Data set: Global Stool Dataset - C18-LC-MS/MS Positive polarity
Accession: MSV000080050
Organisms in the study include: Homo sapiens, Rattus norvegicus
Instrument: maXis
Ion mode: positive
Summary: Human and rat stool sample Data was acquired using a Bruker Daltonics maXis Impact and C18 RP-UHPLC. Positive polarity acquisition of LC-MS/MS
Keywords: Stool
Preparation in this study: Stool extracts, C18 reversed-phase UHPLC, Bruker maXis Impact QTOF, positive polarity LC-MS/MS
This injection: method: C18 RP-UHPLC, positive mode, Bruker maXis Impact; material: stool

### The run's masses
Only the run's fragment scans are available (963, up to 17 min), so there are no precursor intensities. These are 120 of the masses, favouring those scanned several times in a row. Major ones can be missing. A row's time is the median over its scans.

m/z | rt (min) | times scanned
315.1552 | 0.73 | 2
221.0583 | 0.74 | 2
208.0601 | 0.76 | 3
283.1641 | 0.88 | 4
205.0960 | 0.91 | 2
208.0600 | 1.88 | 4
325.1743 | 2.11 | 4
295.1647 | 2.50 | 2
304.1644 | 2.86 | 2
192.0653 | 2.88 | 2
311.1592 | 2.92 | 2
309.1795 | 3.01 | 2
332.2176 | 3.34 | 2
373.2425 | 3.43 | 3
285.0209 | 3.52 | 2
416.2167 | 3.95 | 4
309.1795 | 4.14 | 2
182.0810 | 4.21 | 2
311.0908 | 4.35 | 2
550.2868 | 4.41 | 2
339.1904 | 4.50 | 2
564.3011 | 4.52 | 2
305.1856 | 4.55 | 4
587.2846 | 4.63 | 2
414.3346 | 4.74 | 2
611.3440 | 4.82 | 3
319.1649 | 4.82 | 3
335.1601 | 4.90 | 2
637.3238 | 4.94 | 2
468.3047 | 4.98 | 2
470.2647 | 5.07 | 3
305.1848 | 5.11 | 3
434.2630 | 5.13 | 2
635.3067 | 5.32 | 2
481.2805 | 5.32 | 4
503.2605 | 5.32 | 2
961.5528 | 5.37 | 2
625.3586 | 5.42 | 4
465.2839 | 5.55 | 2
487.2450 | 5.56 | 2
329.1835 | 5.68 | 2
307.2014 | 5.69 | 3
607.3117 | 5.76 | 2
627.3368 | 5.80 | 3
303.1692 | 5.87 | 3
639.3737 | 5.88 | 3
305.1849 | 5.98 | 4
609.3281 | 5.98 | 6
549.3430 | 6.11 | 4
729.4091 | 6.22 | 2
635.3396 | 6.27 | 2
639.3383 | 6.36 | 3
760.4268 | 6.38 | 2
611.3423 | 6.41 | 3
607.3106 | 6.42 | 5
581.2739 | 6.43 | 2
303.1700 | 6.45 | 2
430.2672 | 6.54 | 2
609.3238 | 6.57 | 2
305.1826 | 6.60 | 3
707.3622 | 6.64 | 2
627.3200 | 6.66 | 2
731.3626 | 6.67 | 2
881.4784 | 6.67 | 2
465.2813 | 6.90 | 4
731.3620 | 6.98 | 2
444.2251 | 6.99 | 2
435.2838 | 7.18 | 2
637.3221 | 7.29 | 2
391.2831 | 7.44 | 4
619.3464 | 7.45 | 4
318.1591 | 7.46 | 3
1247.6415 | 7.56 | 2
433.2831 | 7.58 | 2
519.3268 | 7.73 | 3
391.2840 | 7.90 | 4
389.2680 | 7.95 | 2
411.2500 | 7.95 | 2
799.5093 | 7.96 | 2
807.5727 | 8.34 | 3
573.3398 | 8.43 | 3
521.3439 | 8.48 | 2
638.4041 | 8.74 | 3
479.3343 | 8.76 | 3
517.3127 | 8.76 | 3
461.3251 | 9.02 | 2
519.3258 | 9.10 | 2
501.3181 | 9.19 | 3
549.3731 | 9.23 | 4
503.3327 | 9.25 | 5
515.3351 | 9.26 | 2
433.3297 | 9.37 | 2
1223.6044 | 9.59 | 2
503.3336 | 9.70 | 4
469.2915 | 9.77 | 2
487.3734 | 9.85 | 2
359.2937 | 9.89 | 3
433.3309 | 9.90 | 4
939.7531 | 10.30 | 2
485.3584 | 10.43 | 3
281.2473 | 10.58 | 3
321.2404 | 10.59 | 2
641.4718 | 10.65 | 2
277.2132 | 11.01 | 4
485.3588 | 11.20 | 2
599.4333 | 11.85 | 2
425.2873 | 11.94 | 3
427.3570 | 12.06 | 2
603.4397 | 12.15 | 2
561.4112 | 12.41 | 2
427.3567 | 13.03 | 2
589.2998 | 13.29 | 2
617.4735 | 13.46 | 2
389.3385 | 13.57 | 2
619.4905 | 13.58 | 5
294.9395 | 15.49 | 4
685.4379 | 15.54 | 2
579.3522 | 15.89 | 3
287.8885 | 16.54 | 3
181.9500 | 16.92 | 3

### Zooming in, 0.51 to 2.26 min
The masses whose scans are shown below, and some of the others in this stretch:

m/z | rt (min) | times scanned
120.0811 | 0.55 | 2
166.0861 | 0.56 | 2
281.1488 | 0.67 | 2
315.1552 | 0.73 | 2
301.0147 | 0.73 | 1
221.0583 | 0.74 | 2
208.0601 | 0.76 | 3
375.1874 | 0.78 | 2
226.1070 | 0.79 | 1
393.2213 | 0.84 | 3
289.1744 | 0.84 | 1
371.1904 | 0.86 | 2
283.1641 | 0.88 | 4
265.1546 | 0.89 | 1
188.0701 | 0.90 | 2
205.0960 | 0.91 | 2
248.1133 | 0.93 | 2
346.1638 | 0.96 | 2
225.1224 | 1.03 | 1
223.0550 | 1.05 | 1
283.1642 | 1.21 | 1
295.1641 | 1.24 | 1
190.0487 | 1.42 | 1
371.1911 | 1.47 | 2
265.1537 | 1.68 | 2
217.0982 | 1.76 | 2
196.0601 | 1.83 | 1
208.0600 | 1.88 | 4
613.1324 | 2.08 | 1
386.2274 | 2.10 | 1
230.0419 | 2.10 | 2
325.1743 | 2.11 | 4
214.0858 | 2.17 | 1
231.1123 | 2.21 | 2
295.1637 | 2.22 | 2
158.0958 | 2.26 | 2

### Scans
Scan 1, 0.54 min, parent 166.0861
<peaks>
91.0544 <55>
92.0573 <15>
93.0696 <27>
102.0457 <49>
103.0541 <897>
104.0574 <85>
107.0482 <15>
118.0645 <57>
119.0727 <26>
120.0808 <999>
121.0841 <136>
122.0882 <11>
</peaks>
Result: [M+H]+ of C9H11NO2; best candidate, uncertain: Phenylalanine, NC(Cc1ccccc1)C(=O)O. Estimated probability 0.67.
Peak assignments: 91.0544: C7H7+ | 103.0541: C8H7+ | 118.0645: C8H8N+ | 120.0808: C8H10N+
Candidates for C9H11NO2 [M+H]+, with the chance of each: Phenylalanine, NC(Cc1ccccc1)C(=O)O (67%) | not listed (33%)

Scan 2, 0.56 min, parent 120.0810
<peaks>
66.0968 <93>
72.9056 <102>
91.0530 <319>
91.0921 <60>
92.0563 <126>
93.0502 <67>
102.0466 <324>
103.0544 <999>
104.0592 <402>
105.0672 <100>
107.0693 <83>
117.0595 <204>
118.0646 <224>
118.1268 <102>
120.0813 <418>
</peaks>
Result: Neutral losses: NH3 to 103.0544. By mass alone: 118.0646 C8H8N+, 103.0544 C8H7+.

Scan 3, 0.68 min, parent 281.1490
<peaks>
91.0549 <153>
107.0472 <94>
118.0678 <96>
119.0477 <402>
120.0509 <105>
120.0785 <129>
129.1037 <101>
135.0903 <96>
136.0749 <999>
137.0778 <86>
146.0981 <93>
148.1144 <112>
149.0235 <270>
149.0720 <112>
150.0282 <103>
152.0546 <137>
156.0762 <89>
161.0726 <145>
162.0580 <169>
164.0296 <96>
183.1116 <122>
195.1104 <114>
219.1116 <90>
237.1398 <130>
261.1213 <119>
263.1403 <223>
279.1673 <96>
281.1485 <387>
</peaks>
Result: Tentative composition C14H21N2O4+. Estimated probability 0.56.
Peak assignments: 91.0549: C7H7+ | 119.0477: C8H7O+ | 135.0903: C8H11N2+ | 136.0749: C8H10NO+ | 149.0235: C8H5O3+ | 183.1116: C9H15N2O2+ | 219.1116: C12H15N2O2+ | 281.1485: C14H21N2O4+ (precursor)

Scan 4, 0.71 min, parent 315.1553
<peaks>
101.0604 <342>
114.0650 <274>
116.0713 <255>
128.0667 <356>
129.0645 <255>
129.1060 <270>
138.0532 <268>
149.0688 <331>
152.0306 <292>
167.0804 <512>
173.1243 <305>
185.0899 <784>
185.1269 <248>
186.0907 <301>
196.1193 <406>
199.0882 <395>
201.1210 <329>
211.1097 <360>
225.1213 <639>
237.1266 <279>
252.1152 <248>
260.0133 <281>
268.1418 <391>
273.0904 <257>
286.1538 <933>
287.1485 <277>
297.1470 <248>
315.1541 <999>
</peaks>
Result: Unassigned.

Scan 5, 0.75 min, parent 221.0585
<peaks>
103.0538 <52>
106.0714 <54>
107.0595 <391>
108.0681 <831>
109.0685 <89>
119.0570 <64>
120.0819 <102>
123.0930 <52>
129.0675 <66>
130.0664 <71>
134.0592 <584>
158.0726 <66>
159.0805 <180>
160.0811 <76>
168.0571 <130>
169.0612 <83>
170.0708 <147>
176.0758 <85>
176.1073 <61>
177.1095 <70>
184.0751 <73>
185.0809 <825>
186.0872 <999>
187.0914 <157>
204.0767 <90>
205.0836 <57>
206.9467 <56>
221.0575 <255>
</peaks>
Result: Tentative composition C10H10ClN4+. This scan alone may not settle the call. Estimated probability 0.72.
Peak assignments: 103.0538: C8H7+ | 107.0595: C6H7N2+ | 108.0681: C6H8N2+• | 170.0708: C10H8N3+ | 185.0809: C10H9N4+ | 221.0575: C10H10ClN4+ (precursor)
Candidates for C10H9ClN4 [M+H]+, with the chance of each: 4-N-(6-chloropyridazin-3-yl)benzene-1,4-diamine, Nc1ccc(Nc2ccc(Cl)nn2)cc1 (7%) | Nc1ccc(Nc2nccc(Cl)n2)cc1 (in silico) (3%) | not listed (90%)

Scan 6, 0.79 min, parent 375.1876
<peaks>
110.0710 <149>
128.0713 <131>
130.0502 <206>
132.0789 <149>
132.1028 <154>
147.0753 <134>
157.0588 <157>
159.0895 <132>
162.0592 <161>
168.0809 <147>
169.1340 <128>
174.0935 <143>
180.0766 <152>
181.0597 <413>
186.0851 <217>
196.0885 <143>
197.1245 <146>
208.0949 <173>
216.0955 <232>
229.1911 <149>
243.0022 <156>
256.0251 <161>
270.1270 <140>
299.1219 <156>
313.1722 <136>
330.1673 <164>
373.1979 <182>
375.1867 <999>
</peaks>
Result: Tentative composition C15H27N4O7+. This scan alone may not settle the call.

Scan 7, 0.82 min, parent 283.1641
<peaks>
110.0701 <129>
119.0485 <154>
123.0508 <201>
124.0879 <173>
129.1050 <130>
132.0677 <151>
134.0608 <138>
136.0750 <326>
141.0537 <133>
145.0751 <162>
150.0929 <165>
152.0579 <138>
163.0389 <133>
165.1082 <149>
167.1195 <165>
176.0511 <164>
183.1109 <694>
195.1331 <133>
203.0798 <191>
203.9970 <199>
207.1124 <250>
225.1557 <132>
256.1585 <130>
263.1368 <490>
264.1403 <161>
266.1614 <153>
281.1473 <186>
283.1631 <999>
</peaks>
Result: By mass alone: 141.0537 C7H9O3+, 136.0750 C8H10NO+. Possible markers: 136.0750 (tyrosine immonium).

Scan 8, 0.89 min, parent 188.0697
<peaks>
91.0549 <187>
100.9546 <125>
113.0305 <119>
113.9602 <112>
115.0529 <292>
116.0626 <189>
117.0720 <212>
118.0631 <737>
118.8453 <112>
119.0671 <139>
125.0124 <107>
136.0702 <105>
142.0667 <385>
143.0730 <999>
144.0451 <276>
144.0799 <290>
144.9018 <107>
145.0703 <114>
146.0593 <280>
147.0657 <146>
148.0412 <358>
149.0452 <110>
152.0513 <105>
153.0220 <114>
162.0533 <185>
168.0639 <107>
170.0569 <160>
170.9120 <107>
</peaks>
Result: The ion is C11H10NO2+.

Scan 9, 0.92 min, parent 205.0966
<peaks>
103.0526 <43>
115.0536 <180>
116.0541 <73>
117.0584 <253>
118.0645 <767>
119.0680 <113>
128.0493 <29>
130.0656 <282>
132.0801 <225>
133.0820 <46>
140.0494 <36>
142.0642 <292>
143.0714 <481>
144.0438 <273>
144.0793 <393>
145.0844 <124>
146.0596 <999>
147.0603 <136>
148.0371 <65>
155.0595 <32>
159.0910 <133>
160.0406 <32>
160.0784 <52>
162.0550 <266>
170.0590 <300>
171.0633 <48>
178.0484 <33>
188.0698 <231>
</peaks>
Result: [M+H]+ of C11H12N2O2, probably Tryptophan, NC(Cc1c[nH]c2ccccc12)C(=O)O. Estimated probability 0.70.
Peak assignments: 115.0536: C9H7+ | 118.0645: C8H8N+ from *c1c[nH]c2ccccc12 | 130.0656: C9H8N+ indolylmethyl (quinolinium) | 132.0801: C9H10N+ from *Cc1c[nH]c2ccccc12 | 142.0642: C10H8N+ | 143.0714: C10H9N+• | 144.0438: C9H6NO+ | 144.0793: C10H10N+ | 146.0596: C9H8NO+ | 159.0910: C10H11N2+ tryptophan immonium | 162.0550: C9H8NO2+ | 170.0590: C11H8NO+ | 188.0698: C11H10NO2+
Candidates for C11H12N2O2 [M+H]+, with the chance of each: Tryptophan, NC(Cc1c[nH]c2ccccc12)C(=O)O (70%) | not listed (30%)

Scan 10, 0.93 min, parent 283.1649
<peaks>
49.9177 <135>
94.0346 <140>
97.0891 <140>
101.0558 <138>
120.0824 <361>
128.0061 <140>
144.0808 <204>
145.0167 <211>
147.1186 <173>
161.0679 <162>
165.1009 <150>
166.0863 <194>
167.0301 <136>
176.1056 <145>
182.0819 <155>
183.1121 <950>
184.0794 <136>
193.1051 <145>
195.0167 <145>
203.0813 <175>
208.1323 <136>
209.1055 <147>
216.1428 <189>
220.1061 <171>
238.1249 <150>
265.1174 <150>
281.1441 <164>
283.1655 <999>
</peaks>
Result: Neutral losses: C2H5NO2 to 208.1323.

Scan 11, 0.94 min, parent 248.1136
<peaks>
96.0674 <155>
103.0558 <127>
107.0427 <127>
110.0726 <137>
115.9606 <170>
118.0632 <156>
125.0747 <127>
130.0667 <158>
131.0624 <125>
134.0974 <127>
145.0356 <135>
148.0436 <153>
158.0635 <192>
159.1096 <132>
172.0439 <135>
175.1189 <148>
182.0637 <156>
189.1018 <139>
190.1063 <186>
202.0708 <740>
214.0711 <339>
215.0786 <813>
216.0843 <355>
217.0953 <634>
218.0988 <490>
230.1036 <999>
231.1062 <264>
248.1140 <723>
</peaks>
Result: Tentative composition C11H14N5O2+.

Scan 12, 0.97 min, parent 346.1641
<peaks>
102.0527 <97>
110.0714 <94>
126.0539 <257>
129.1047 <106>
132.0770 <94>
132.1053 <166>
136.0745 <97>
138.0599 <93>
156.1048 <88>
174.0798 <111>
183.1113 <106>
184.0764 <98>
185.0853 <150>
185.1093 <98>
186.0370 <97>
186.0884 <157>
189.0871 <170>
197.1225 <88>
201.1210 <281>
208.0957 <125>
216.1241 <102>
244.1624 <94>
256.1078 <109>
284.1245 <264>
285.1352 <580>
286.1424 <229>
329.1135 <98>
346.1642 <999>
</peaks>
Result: Tentative composition C19H24NO5+.

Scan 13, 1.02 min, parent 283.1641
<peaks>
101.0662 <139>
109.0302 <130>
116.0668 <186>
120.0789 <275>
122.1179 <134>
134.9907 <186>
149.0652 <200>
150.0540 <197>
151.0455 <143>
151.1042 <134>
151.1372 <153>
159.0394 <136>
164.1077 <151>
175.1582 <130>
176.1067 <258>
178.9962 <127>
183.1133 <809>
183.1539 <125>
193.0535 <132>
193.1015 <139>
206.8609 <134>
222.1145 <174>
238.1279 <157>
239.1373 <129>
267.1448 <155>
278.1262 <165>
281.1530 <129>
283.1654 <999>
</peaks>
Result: Tentative composition C14H23N2O4+. This ion alone may not settle the call.

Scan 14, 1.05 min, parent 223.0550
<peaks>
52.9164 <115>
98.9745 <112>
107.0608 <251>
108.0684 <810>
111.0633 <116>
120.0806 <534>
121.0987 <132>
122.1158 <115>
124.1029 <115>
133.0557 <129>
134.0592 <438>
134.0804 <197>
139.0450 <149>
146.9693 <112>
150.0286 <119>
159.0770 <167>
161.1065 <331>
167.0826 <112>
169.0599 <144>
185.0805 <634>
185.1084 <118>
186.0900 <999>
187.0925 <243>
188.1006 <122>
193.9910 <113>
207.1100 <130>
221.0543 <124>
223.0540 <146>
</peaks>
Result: By mass alone: 169.0599 C7H9N2O3+, 120.0806 C8H10N+. Possible markers: 120.0806 (phenylalanine immonium).

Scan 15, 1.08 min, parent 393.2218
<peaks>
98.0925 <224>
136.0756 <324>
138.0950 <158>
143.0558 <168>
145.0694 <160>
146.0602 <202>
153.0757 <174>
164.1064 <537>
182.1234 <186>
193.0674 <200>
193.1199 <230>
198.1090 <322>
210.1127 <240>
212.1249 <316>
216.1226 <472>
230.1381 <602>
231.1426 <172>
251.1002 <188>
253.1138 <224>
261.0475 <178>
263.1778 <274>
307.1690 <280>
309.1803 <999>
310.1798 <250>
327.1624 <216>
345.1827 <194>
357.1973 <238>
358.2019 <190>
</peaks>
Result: The ion is C17H33N2O8+. This scan alone may not settle the call.

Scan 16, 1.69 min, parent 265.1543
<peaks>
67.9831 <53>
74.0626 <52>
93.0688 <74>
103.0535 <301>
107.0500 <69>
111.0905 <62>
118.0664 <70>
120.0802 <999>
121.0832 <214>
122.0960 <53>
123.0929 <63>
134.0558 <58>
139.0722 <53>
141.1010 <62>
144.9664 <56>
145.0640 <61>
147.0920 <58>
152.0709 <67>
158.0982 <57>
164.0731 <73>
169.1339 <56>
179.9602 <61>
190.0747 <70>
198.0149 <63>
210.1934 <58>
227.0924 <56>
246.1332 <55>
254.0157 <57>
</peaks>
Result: Ion C14H21N2O3+, likely [M+H]+ of C14H20N2O3; structure open. Estimated probability 0.78. Class: Carboxylic acids and derivatives.
Peak assignments: 93.0688: C7H9+ | 103.0535: C8H7+ | 111.0905: C6H11N2+ | 120.0802: C8H10N+ | 122.0960: C8H12N+ | 141.1010: C7H13N2O+ | 145.0640: C10H9O+ | 147.0920: C9H11N2+ | 152.0709: C8H10NO2+

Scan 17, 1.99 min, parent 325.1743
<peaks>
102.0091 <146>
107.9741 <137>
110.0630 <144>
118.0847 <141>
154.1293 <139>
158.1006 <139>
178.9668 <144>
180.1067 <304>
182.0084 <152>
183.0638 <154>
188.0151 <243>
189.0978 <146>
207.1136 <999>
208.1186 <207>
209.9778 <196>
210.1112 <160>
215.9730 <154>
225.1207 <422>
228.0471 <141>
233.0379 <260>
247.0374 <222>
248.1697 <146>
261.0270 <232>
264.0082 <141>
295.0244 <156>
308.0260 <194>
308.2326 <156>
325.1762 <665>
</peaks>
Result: Tentative composition C16H25N2O5+. This scan alone may not settle the call. Some main peaks are unassigned, so the spectrum may be mixed.

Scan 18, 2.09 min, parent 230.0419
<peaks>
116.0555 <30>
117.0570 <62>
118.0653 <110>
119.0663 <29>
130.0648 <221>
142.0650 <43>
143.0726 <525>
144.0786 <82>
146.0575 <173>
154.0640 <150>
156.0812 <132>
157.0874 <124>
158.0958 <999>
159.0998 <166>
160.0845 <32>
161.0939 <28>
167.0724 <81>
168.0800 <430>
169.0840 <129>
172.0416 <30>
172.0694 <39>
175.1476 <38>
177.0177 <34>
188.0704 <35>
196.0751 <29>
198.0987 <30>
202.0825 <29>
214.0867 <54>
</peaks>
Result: Tentative composition C10H9NNaO4+. This ion alone may not settle the call. Some main peaks are unassigned, so the spectrum may be mixed.

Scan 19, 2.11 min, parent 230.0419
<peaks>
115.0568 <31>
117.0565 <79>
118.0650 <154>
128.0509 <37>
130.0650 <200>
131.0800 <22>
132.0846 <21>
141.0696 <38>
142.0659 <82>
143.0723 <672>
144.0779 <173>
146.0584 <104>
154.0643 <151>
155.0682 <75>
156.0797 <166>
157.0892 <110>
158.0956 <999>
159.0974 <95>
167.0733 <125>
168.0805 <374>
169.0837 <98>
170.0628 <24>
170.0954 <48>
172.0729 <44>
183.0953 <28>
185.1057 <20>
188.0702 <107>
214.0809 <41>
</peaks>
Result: Tentative composition C10H9NNaO4+. This ion alone may not settle the call. Some main peaks are unassigned, so the spectrum may be mixed.

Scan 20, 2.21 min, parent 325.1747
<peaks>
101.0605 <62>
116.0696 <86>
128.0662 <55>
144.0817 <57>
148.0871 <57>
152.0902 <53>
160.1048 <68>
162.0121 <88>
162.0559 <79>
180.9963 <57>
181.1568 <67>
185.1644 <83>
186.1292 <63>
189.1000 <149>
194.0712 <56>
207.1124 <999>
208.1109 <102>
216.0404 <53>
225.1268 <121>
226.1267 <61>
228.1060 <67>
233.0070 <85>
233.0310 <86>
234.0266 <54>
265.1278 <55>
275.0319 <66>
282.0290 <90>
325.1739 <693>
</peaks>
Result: Tentative composition C16H25N2O5+. Estimated probability 0.55.
Peak assignments: 116.0696: C5H10NO2+ | 185.1644: C10H21N2O+ | 207.1124: C11H15N2O2+ | 208.1109: C15H14N+ | 325.1739: C16H25N2O5+ (precursor)

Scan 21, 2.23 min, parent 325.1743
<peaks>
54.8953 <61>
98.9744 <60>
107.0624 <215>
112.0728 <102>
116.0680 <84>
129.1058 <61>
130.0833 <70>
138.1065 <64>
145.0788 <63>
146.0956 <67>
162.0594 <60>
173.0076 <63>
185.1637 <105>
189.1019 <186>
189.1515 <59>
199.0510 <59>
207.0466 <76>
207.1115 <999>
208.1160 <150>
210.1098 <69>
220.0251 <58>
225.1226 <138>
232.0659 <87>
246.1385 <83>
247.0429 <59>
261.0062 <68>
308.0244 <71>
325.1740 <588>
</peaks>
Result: Tentative composition C16H25N2O5+. This scan alone may not settle the call. Estimated probability 0.73.
Peak assignments: 146.0956: C10H12N+ | 185.1637: C10H21N2O+ | 189.1019: C11H13N2O+ | 207.1115: C11H15N2O2+ | 225.1226: C11H17N2O3+ | 325.1740: C16H25N2O5+ (precursor)

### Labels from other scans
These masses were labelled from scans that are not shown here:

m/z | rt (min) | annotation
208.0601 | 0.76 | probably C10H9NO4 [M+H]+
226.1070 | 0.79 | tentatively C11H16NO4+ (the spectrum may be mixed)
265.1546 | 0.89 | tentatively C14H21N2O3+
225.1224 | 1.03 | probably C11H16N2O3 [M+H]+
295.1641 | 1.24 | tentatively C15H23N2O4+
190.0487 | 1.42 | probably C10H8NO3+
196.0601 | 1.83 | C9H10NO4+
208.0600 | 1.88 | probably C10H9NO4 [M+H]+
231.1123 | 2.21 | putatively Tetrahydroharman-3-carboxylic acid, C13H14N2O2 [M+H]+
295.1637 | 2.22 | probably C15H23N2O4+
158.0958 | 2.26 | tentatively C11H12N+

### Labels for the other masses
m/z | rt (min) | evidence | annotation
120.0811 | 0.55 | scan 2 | unknown
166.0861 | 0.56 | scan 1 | tentatively Phenylalanine, C9H11NO2 [M+H]+
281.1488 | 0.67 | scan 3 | tentatively C14H21N2O4+
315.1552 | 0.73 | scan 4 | unknown
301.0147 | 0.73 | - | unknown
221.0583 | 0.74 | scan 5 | tentatively C10H10ClN4+
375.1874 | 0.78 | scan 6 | tentatively C15H27N4O7+
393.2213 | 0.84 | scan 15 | probably C17H33N2O8+
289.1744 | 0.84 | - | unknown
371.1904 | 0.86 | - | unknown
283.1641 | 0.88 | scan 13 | tentatively C14H23N2O4+
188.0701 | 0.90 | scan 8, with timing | probably [M+H-NH3]+ of the molecule that gives 205.0960 (likely Tryptophan)
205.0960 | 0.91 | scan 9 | likely Tryptophan, C11H12N2O2 [M+H]+
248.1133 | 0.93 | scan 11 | tentatively C11H14N5O2+
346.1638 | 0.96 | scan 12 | tentatively C19H24NO5+
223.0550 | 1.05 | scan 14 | unknown
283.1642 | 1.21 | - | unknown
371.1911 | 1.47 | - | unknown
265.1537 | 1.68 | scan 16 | probably C14H20N2O3 [M+H]+
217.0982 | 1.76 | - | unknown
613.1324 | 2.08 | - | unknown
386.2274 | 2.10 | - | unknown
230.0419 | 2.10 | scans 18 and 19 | tentatively C10H9NNaO4+ (the spectrum may be mixed)
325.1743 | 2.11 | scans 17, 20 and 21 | tentatively C16H25N2O5+ (the spectrum may be mixed)
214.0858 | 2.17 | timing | probably [M+H-NH3]+ of the molecule that gives 231.1123 (putatively Tetrahydroharman-3-carboxylic acid)

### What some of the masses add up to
- At 0.91 min, 2 masses probably come from one molecule, likely Tryptophan (C11H12N2O2): 205.0960 [M+H]+ and 188.0701 [M+H-NH3]+.
- At 2.21 min, 2 masses probably come from one molecule, putatively Tetrahydroharman-3-carboxylic acid (C13H14N2O2): 231.1123 [M+H]+ and 214.0858 [M+H-NH3]+.